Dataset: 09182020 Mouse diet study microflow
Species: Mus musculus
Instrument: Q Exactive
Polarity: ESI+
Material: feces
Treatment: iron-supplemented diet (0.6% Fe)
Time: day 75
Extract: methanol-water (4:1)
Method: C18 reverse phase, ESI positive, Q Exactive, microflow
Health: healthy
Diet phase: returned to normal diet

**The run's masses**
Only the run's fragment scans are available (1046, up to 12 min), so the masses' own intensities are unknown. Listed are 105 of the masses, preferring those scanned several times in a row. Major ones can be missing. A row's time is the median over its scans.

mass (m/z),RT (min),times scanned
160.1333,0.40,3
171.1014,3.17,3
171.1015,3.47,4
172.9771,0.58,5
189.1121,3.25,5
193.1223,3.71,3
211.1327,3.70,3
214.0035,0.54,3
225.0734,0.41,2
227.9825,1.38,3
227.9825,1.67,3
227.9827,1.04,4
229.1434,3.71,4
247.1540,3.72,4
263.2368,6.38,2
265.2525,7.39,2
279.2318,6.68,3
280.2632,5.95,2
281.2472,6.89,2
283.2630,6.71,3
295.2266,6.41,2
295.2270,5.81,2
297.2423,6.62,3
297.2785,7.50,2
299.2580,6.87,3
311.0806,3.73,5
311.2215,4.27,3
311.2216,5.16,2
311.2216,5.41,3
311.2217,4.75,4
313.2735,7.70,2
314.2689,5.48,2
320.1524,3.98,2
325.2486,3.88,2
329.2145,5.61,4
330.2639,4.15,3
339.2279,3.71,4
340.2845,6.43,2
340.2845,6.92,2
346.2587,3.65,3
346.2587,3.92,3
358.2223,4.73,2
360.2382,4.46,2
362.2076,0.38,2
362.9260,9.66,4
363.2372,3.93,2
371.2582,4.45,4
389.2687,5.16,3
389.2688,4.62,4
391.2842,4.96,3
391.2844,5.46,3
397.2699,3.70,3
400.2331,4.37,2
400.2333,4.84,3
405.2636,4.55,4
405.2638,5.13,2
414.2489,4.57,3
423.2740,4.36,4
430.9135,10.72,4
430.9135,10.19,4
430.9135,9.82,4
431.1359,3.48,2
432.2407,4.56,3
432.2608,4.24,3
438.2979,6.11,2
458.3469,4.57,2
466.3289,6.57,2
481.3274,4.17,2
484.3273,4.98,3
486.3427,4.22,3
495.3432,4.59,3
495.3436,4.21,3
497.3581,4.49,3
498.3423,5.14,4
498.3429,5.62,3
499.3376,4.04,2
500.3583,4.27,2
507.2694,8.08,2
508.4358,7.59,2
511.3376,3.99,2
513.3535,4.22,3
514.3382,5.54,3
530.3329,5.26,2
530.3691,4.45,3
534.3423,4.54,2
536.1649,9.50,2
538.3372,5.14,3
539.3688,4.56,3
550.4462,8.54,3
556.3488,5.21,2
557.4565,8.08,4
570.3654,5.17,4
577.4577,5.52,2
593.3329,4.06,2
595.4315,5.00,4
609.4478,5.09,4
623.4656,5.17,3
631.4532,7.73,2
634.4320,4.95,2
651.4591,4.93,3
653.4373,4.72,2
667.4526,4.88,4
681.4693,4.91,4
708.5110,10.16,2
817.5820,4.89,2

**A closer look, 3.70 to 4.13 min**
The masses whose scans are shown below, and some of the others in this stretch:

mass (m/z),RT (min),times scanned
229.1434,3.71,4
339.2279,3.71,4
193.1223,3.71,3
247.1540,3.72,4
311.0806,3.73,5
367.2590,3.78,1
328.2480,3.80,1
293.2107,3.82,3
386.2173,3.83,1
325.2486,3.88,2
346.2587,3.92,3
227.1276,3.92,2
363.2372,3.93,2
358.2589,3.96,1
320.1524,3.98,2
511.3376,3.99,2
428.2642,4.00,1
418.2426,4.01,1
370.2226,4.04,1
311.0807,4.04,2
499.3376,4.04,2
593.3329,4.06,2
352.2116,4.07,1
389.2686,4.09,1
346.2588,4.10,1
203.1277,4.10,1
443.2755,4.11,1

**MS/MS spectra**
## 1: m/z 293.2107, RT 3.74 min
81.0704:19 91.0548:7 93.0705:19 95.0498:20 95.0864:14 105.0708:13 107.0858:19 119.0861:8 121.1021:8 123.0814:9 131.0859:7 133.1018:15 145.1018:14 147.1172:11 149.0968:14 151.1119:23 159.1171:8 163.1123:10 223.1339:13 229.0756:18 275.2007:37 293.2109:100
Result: Ion formula C18H29O3+; adduct and structure open. (p = 1.00). Class: Fatty Acyls.
Peak formulas, by exact mass:
  81.0704 C6H9+
  91.0548 C7H7+
  93.0705 C7H9+
  95.0498 C6H7O+ loss of C12H22O2
  95.0864 C7H11+ loss of C11H18O3
  105.0708 C8H9+ loss of C10H20O3
  107.0858 C8H11+ loss of C10H18O3
  119.0861 C9H11+ loss of C9H18O3
  123.0814 C8H11O+ loss of C10H18O2
  131.0859 C10H11+ loss of C8H18O3
  145.1018 C11H13+ loss of C7H16O3
  147.1172 C11H15+ loss of C7H14O3
  149.0968 C10H13O+ loss of C8H16O2
  151.1119 C10H15O+ loss of C8H14O2
  159.1171 C12H15+ loss of C6H14O3
  163.1123 C11H15O+ loss of C7H14O2
  223.1339 C13H19O3+ loss of C5H10
  275.2007 C18H27O2+ loss of H2O
  293.2109 C18H29O3+ (precursor)

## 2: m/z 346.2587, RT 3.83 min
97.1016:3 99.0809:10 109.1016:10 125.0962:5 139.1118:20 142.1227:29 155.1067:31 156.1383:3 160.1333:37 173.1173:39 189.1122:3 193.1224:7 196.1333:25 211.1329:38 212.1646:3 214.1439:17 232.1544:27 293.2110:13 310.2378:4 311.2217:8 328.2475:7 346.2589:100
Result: Ion C18H36NO5+, likely [M+H]+ of C18H35NO5; structure open. (p = 0.89).
Peak formulas, by exact mass:
  97.1016 C7H13+
  99.0809 C6H11O+
  109.1016 C8H13+
  125.0962 C8H13O+
  139.1118 C9H15O+
  142.1227 C8H16NO+
  155.1067 C9H15O2+ loss of C9H21NO3
  156.1383 C9H18NO+ loss of C9H18O4
  160.1333 C8H18NO2+ loss of C10H18O3
  173.1173 C9H17O3+ loss of C9H19NO2
  189.1122 C9H17O4+ loss of C9H19NO
  212.1646 C12H22NO2+ loss of C6H14O3
  214.1439 C11H20NO3+ loss of C7H16O2
  232.1544 C11H22NO4+ loss of C7H14O
  293.2110 C18H29O3+ loss of 2 H2O + NH3
  310.2378 C18H32NO3+ loss of 2 H2O
  311.2217 C18H31O4+ loss of H2O + NH3
  346.2589 C18H36NO5+ (precursor)

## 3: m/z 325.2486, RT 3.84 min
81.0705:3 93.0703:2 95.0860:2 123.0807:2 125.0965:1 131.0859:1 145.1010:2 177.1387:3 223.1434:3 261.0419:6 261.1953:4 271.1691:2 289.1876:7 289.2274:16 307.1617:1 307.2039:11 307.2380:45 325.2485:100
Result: Ion formula C18H33N2O3+; adduct and structure open. (p = 0.97).
Peak formulas, by exact mass:
  81.0705 C6H9+
  93.0703 C7H9+
  95.0860 C7H11+
  123.0807 C8H11O+
  145.1010 C11H13+
  177.1387 C11H17N2+ loss of C7H16O3
  289.2274 C18H29N2O+ loss of 2 H2O
  307.2380 C18H31N2O2+ loss of H2O
  325.2485 C18H33N2O3+ (precursor)

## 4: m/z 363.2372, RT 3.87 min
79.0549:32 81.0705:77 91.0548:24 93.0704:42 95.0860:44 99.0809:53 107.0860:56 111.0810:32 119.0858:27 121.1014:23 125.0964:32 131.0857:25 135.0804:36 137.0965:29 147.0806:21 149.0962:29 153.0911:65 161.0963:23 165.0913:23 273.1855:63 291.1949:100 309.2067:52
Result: Ion C18H35O7+, likely [M+H]+ of C18H34O7; structure open. (p = 0.95).
Peak formulas, by exact mass:
  79.0549 C6H7+
  81.0705 C6H9+
  91.0548 C7H7+
  93.0704 C7H9+
  95.0860 C7H11+
  99.0809 C6H11O+
  107.0860 C8H11+
  111.0810 C7H11O+
  119.0858 C9H11+
  125.0964 C8H13O+
  131.0857 C10H11+
  135.0804 C9H11O+
  137.0965 C9H13O+
  147.0806 C10H11O+
  149.0962 C10H13O+
  153.0911 C9H13O2+
  161.0963 C11H13O+
  165.0913 C10H13O2+
  273.1855 C18H25O2+
  309.2067 C18H29O4+ loss of 3 H2O

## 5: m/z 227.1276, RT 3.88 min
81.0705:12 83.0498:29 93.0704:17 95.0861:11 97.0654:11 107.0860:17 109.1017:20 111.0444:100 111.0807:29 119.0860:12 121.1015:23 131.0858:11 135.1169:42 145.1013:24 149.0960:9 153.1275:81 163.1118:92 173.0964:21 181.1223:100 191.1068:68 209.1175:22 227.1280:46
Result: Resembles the [M+H]+ spectrum of 4-Oxododecanedioic acid (O=C(O)CCCCCCCC(=O)CCC(=O)O, m/z 245.1384); the precursor differs by -H2O. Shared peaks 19, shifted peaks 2. That gives C12H19O4+. Treat the relationship as a lead only.
Peak formulas, by exact mass:
  81.0705 C6H9+ loss of C6H10O4
  83.0498 C5H7O+ loss of C7H12O3
  93.0704 C7H9+ loss of C5H10O4
  95.0861 C7H11+ loss of C5H8O4
  107.0860 C8H11+ loss of C4H8O4
  111.0444 C6H7O2+ loss of C6H12O2
  111.0807 C7H11O+ loss of C5H8O3
  119.0860 C9H11+ loss of C3H8O4
  131.0858 C10H11+
  135.1169 C10H15+ loss of C2H4O4
  145.1013 C11H13+
  149.0960 C10H13O+ loss of C2H6O3
  153.1275 C10H17O+ loss of C2H2O3
  163.1118 C11H15O+ loss of CH2O2 + H2O
  173.0964 C12H13O+ loss of 3 H2O
  181.1223 C11H17O2+ loss of CH2O2
  191.1068 C12H15O2+ loss of 2 H2O
  209.1175 C12H17O3+ loss of H2O
  227.1280 C12H19O4+ (precursor)

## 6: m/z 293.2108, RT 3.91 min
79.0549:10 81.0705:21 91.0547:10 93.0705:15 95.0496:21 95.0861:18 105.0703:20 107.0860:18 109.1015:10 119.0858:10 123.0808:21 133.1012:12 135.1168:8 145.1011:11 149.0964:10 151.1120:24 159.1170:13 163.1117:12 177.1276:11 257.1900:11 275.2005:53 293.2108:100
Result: Ion formula C18H29O3+; adduct and structure open. (p = 1.00). Class: Fatty Acyls.
Peak formulas, by exact mass:
  79.0549 C6H7+
  81.0705 C6H9+
  91.0547 C7H7+
  93.0705 C7H9+
  95.0496 C6H7O+ loss of C12H22O2
  95.0861 C7H11+ loss of C11H18O3
  105.0703 C8H9+ loss of C10H20O3
  107.0860 C8H11+ loss of C10H18O3
  109.1015 C8H13+ loss of C10H16O3
  119.0858 C9H11+ loss of C9H18O3
  123.0808 C8H11O+ loss of C10H18O2
  135.1168 C10H15+ loss of C8H14O3
  145.1011 C11H13+ loss of C7H16O3
  149.0964 C10H13O+ loss of C8H16O2
  151.1120 C10H15O+ loss of C8H14O2
  159.1170 C12H15+ loss of C6H14O3
  163.1117 C11H15O+ loss of C7H14O2
  177.1276 C12H17O+ loss of C6H12O2
  257.1900 C18H25O+ loss of 2 H2O
  275.2005 C18H27O2+ loss of H2O
  293.2108 C18H29O3+ (precursor)

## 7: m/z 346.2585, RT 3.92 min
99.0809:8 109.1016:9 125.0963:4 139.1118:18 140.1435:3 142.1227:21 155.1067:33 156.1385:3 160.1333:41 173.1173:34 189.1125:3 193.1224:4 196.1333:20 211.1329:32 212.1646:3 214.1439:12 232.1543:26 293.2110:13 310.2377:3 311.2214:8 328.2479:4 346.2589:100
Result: Ion C18H36NO5+, likely [M+H]+ of C18H35NO5; structure open. (p = 0.89).
Peak formulas, by exact mass:
  99.0809 C6H11O+
  109.1016 C8H13+
  125.0963 C8H13O+
  139.1118 C9H15O+
  140.1435 C9H18N+
  142.1227 C8H16NO+
  155.1067 C9H15O2+ loss of C9H21NO3
  156.1385 C9H18NO+ loss of C9H18O4
  160.1333 C8H18NO2+ loss of C10H18O3
  173.1173 C9H17O3+ loss of C9H19NO2
  189.1125 C9H17O4+ loss of C9H19NO
  212.1646 C12H22NO2+ loss of C6H14O3
  214.1439 C11H20NO3+ loss of C7H16O2
  232.1543 C11H22NO4+ loss of C7H14O
  293.2110 C18H29O3+ loss of 2 H2O + NH3
  310.2377 C18H32NO3+ loss of 2 H2O
  346.2589 C18H36NO5+ (precursor)

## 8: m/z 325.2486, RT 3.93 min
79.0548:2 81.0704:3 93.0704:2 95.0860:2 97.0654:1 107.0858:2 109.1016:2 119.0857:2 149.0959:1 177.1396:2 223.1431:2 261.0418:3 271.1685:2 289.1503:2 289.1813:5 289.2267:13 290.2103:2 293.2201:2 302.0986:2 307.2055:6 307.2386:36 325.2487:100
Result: Ion formula C18H33N2O3+; adduct and structure open. (p = 0.97).
Peak formulas, by exact mass:
  79.0548 C6H7+
  81.0704 C6H9+
  93.0704 C7H9+
  95.0860 C7H11+
  97.0654 C6H9O+
  107.0858 C8H11+
  109.1016 C8H13+
  119.0857 C9H11+
  177.1396 C11H17N2+ loss of C7H16O3
  307.2386 C18H31N2O2+ loss of H2O
  325.2487 C18H33N2O3+ (precursor)

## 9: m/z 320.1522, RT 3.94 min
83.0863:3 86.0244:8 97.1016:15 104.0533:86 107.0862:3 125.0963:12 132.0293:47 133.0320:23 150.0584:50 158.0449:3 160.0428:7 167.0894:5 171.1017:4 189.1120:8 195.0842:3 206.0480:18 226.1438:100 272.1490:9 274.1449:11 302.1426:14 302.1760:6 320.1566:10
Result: Ion C14H26NO5S+, likely [M+H]+ of C14H25NO5S; structure open. (p = 0.98). Class: Carboxylic acids and derivatives.
Peak formulas, by exact mass:
  86.0244 C3H4NO2+
  97.1016 C7H13+
  104.0533 C4H10NS+
  125.0963 C8H13O+ loss of C6H13NO4S
  132.0293 C4H6NO4+ loss of C10H20OS
  150.0584 C5H12NO2S+ loss of C9H14O3
  160.0428 C6H10NO2S+ loss of C8H16O3
  167.0894 C10H15S+ loss of C4H11NO5
  171.1017 C9H15O3+ loss of C5H11NO2S
  189.1120 C9H17O4+ loss of C5H9NOS
  206.0480 C7H12NO4S+ loss of C7H14O
  226.1438 C12H20NO3+ loss of C2H6O2S
  302.1426 C14H24NO4S+ loss of H2O
  320.1566 C14H26NO5S+ (precursor)
Chance of each structure for C14H25NO5S [M+H]+:
  0.22 CSCCC(NC(=O)CCCCCCCC(=O)O)C(=O)O (in silico)
  0.78 not listed

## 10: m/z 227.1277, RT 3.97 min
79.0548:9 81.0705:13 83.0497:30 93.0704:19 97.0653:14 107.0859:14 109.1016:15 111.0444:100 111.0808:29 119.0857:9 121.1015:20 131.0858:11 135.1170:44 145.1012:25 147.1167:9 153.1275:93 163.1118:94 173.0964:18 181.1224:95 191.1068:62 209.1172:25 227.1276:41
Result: Level 3: related to the [M+H]+ ion of 4-Oxododecanedioic acid, O=C(O)CCCCCCCC(=O)CCC(=O)O, with -H2O (-18.0106 Da). (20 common, 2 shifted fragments) Ion formula C12H19O4+. The link is tentative.
Peak formulas, by exact mass:
  81.0705 C6H9+ loss of C6H10O4
  83.0497 C5H7O+ loss of C7H12O3
  93.0704 C7H9+ loss of C5H10O4
  107.0859 C8H11+ loss of C4H8O4
  111.0444 C6H7O2+ loss of C6H12O2
  111.0808 C7H11O+ loss of C5H8O3
  119.0857 C9H11+ loss of C3H8O4
  131.0858 C10H11+
  135.1170 C10H15+ loss of C2H4O4
  145.1012 C11H13+
  153.1275 C10H17O+ loss of C2H2O3
  163.1118 C11H15O+ loss of CH2O2 + H2O
  173.0964 C12H13O+ loss of 3 H2O
  181.1224 C11H17O2+ loss of CH2O2
  191.1068 C12H15O2+ loss of 2 H2O
  209.1172 C12H17O3+ loss of H2O
  227.1276 C12H19O4+ (precursor)

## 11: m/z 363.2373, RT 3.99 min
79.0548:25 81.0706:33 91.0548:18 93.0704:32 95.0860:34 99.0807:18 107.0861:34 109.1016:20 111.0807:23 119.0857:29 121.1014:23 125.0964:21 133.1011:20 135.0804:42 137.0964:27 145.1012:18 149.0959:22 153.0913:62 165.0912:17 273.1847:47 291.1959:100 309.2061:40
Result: Ion C18H35O7+, likely [M+H]+ of C18H34O7; structure open. (p = 0.98).
Peak formulas, by exact mass:
  79.0548 C6H7+
  81.0706 C6H9+
  91.0548 C7H7+
  93.0704 C7H9+
  95.0860 C7H11+
  99.0807 C6H11O+
  107.0861 C8H11+
  109.1016 C8H13+
  111.0807 C7H11O+
  119.0857 C9H11+
  125.0964 C8H13O+
  135.0804 C9H11O+
  137.0964 C9H13O+
  145.1012 C11H13+
  149.0959 C10H13O+
  153.0913 C9H13O2+
  165.0912 C10H13O2+
  273.1847 C18H25O2+
  291.1959 C18H27O3+
  309.2061 C18H29O4+ loss of 3 H2O

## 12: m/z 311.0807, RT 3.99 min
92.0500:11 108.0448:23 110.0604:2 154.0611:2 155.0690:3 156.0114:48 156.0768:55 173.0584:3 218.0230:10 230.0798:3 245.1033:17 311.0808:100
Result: C12H14N4O4S, seen as [M+H]+. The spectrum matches Sulfadimethoxine, COc1cc(NS(=O)(=O)c2ccc(N)cc2)nc(OC)n1 (MSI level 2). Class: Benzenoids > Benzene and substituted derivatives.
Peak formulas, by exact mass:
  92.0500 C6H6N+ from *c1ccc(N)cc1
  108.0448 C6H6NO+
  110.0604 C6H8NO+
  154.0611 C6H8N3O2+ from *Nc1cc(OC)nc(OC)n1
  156.0114 C6H6NO2S+ from *S(=O)(=O)c1ccc(N)cc1
  156.0768 C6H10N3O2+ from *Nc1cc(OC)nc(OC)n1
  218.0230 C6H8N3O4S+ from *S(=O)(=O)Nc1cc(OC)nc(OC)n1
  245.1033 C12H13N4O2+ loss of H2O2S
  311.0808 C12H15N4O4S+ (precursor)

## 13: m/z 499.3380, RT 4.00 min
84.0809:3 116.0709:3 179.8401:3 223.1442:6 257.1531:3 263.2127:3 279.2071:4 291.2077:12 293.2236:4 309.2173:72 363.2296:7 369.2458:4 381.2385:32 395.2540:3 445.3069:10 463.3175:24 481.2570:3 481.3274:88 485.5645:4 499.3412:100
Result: Mass differences fit 2 H2O to 463.3175, 3 H2O to 445.3069. Tentative formulas, best first: C26H47N2O7+, score 0.79. Top candidate: [M+H]+ of C26H46N2O7. Under C26H47N2O7+: peaks explained: 481.3274 C26H45N2O6+, 463.3175 C26H43N2O5+, 445.3069 C26H41N2O4+, 381.2385 C20H33N2O5+, 309.2173 C17H29N2O3+, 293.2236 C17H29N2O2+, 291.2077 C17H27N2O2+, 279.2071 C16H27N2O2+, 223.1442 C12H19N2O2+. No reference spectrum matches.

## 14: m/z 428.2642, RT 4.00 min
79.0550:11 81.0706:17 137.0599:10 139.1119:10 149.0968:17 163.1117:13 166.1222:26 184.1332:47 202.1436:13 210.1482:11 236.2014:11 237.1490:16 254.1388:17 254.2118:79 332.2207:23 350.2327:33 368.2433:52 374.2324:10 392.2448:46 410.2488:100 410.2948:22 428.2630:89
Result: Ion formula probably C22H38NO7+. (p = 0.54).
Peak formulas, by exact mass:
  79.0550 C6H7+
  81.0706 C6H9+
  137.0599 C8H9O2+
  139.1119 C9H15O+
  149.0968 C10H13O+
  163.1117 C11H15O+
  166.1222 C10H16NO+
  184.1332 C10H18NO2+
  202.1436 C10H20NO3+
  236.2014 C15H26NO+ loss of C7H12O6
  237.1490 C14H21O3+ loss of C8H17NO4
  254.1388 C13H20NO4+ loss of C9H18O3
  254.2118 C15H28NO2+ loss of C7H10O5
  350.2327 C20H32NO4+ loss of C2H6O3
  368.2433 C20H34NO5+ loss of C2H4O2
  392.2448 C22H34NO5+ loss of 2 H2O
  428.2630 C22H38NO7+ (precursor)

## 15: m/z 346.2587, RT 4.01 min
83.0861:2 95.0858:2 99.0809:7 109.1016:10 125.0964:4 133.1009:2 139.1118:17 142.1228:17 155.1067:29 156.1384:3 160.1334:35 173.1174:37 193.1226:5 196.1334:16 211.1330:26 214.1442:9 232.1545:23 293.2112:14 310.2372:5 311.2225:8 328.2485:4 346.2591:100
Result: Ion C18H36NO5+, likely [M+H]+ of C18H35NO5; structure open. (p = 0.89).
Peak formulas, by exact mass:
  83.0861 C6H11+
  95.0858 C7H11+
  99.0809 C6H11O+
  109.1016 C8H13+
  125.0964 C8H13O+
  139.1118 C9H15O+
  142.1228 C8H16NO+
  155.1067 C9H15O2+ loss of C9H21NO3
  156.1384 C9H18NO+ loss of C9H18O4
  160.1334 C8H18NO2+ loss of C10H18O3
  173.1174 C9H17O3+ loss of C9H19NO2
  214.1442 C11H20NO3+ loss of C7H16O2
  232.1545 C11H22NO4+ loss of C7H14O
  293.2112 C18H29O3+ loss of 2 H2O + NH3
  311.2225 C18H31O4+ loss of H2O + NH3
  328.2485 C18H34NO4+ loss of H2O
  346.2591 C18H36NO5+ (precursor)

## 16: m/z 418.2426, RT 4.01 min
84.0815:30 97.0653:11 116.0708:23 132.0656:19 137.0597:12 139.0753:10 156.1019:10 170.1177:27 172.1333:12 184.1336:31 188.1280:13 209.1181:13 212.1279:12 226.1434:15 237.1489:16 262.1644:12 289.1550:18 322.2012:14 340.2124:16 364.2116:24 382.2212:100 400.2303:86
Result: Ion C20H36NO8+, likely [M+H]+ of C20H35NO8; structure open. (p = 0.82).
Peak formulas, by exact mass:
  84.0815 C5H10N+
  97.0653 C6H9O+
  116.0708 C5H10NO2+
  132.0656 C5H10NO3+
  137.0597 C8H9O2+
  139.0753 C8H11O2+
  156.1019 C8H14NO2+
  170.1177 C9H16NO2+
  172.1333 C9H18NO2+
  184.1336 C10H18NO2+
  188.1280 C9H18NO3+
  209.1181 C12H17O3+
  212.1279 C11H18NO3+
  237.1489 C14H21O3+ loss of C6H15NO5
  322.2012 C18H28NO4+
  340.2124 C18H30NO5+ loss of C2H6O3

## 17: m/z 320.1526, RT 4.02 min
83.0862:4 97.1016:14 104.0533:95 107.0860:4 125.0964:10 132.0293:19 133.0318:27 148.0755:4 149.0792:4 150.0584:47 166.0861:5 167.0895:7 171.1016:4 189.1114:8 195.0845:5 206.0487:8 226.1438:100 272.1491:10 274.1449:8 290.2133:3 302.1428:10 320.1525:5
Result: Ion C14H26NO5S+, likely [M+H]+ of C14H25NO5S; structure open. (p = 1.00). Class: Carboxylic acids and derivatives.
Peak formulas, by exact mass:
  83.0862 C6H11+
  97.1016 C7H13+
  104.0533 C4H10NS+
  107.0860 C8H11+
  125.0964 C8H13O+ loss of C6H13NO4S
  132.0293 C4H6NO4+ loss of C10H20OS
  133.0318 C5H9O2S+ loss of C9H17NO3
  150.0584 C5H12NO2S+ loss of C9H14O3
  166.0861 C9H12NO2+
  167.0895 C10H15S+ loss of C4H11NO5
  195.0845 C11H15OS+
  206.0487 C7H12NO4S+ loss of C7H14O
  226.1438 C12H20NO3+ loss of C2H6O2S
  272.1491 C13H22NO5+ loss of CH4S
  302.1428 C14H24NO4S+ loss of H2O
  320.1525 C14H26NO5S+ (precursor)
Chance of each structure for C14H25NO5S [M+H]+:
  0.22 CSCCC(NC(=O)CCCCCCCC(=O)O)C(=O)O (in silico)
  0.78 not listed

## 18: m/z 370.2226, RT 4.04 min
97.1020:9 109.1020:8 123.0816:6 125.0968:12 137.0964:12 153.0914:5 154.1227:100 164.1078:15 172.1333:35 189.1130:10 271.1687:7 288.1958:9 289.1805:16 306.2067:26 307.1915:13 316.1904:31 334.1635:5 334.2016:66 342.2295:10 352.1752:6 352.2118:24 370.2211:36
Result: Ion formula C19H32NO6+; adduct and structure open. (p = 0.97).
Peak formulas, by exact mass:
  97.1020 C7H13+
  109.1020 C8H13+
  123.0816 C8H11O+
  125.0968 C8H13O+
  137.0964 C9H13O+
  153.0914 C9H13O2+
  154.1227 C9H16NO+
  164.1078 C10H14NO+
  172.1333 C9H18NO2+ loss of C10H14O4
  189.1130 C9H17O4+ loss of C10H15NO2
  288.1958 C18H26NO2+
  289.1805 C18H25O3+
  306.2067 C18H28NO3+ loss of CH2O2 + H2O
  307.1915 C18H27O4+ loss of CH5NO2
  334.2016 C19H28NO4+ loss of 2 H2O
  342.2295 C18H32NO5+ loss of CO
  352.2118 C19H30NO5+ loss of H2O
  370.2211 C19H32NO6+ (precursor)

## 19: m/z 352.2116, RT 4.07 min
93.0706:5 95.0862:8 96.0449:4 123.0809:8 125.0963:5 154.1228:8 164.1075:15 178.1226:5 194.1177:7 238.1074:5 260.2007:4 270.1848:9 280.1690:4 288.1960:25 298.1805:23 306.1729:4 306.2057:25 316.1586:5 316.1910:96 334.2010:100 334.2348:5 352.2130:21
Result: Ion formula C19H30NO5+; adduct and structure open. (p = 0.99).
Peak formulas, by exact mass:
  93.0706 C7H9+
  95.0862 C7H11+
  96.0449 C5H6NO+
  123.0809 C8H11O+
  125.0963 C8H13O+
  154.1228 C9H16NO+ loss of C10H14O4
  164.1075 C10H14NO+ loss of C9H16O4
  178.1226 C11H16NO+ loss of C8H14O4
  194.1177 C11H16NO2+ loss of C8H14O3
  238.1074 C12H16NO4+ loss of C7H14O
  260.2007 C17H26NO+ loss of C2H4O4
  288.1960 C18H26NO2+ loss of CH2O2 + H2O
  298.1805 C19H24NO2+ loss of 3 H2O
  316.1910 C19H26NO3+ loss of 2 H2O
  352.2130 C19H30NO5+ (precursor)

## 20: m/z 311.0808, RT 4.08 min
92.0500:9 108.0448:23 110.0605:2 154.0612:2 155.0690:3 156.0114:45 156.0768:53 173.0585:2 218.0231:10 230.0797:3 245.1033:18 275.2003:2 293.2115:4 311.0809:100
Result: Putatively Sulfadimethoxine (C12H14N4O4S, [M+H]+): COc1cc(NS(=O)(=O)c2ccc(N)cc2)nc(OC)n1 A positional isomer or stereoisomer could give the same spectrum. Belongs to Benzenoids > Benzene and substituted derivatives.
Peak formulas, by exact mass:
  92.0500 C6H6N+ from *c1ccc(N)cc1
  108.0448 C6H6NO+
  110.0605 C6H8NO+
  154.0612 C6H8N3O2+ from *Nc1cc(OC)nc(OC)n1
  156.0114 C6H6NO2S+ from *S(=O)(=O)c1ccc(N)cc1
  156.0768 C6H10N3O2+ from *Nc1cc(OC)nc(OC)n1
  218.0231 C6H8N3O4S+ from *S(=O)(=O)Nc1cc(OC)nc(OC)n1
  245.1033 C12H13N4O2+ loss of H2O2S
  311.0809 C12H15N4O4S+ (precursor)

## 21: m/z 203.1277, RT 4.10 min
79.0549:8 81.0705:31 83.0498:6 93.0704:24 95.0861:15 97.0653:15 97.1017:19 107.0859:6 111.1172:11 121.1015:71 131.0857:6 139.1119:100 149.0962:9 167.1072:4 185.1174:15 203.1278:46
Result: C10H18O4, [M+H]+: Sebacic acid or an isomer (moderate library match). O=C(O)CCCCCCCCC(=O)O. Class: Lipids and lipid-like molecules / Fatty Acyls.
Peak formulas, by exact mass:
  79.0549 C6H7+
  81.0705 C6H9+ loss of C4H10O4
  83.0498 C5H7O+ loss of C5H12O3
  93.0704 C7H9+
  95.0861 C7H11+ loss of C3H8O4
  97.0653 C6H9O+ loss of C4H10O3
  97.1017 C7H13+ loss of C3H6O4
  107.0859 C8H11+
  111.1172 C8H15+ loss of C2H4O4
  131.0857 C10H11+
  139.1119 C9H15O+ loss of CH2O2 + H2O
  149.0962 C10H13O+ loss of 3 H2O
  203.1278 C10H19O4+ (precursor)

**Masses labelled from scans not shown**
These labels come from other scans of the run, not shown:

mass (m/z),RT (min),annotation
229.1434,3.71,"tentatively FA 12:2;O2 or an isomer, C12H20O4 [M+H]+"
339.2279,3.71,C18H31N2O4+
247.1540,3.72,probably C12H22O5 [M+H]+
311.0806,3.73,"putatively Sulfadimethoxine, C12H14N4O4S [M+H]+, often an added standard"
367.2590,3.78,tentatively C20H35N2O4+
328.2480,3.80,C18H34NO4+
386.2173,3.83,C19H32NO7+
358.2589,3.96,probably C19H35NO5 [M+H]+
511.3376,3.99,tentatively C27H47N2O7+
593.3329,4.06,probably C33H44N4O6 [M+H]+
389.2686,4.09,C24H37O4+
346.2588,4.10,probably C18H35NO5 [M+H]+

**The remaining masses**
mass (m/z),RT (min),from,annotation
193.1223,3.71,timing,probably [M+H-2H2O]+ of the molecule that gives 229.1434 (tentatively FA 12:2;O2 or an isomer)
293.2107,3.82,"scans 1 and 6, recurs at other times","C18H29O3+ (perhaps background, or a peak's tail)"
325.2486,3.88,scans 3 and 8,C18H33N2O3+
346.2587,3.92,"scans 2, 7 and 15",probably C18H35NO5 [M+H]+
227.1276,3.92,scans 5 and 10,C12H19O4+
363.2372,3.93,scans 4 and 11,probably C18H34O7 [M+H]+
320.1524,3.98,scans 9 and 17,probably C14H25NO5S [M+H]+
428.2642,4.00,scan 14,tentatively C22H38NO7+
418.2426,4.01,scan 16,probably C20H35NO8 [M+H]+
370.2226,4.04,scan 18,C19H32NO6+
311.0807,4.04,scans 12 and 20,"putatively Sulfadimethoxine, C12H14N4O4S [M+H]+, often an added standard"
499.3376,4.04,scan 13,unknown
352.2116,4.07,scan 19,C19H30NO5+
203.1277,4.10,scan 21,"tentatively Sebacic acid or an isomer, C10H18O4 [M+H]+"
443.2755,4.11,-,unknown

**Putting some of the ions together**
- At 3.71 min, 2 masses probably come from one molecule, tentatively FA 12:2;O2 or an isomer (C12H20O4): 229.1434 [M+H]+ and 193.1223 [M+H-2H2O]+.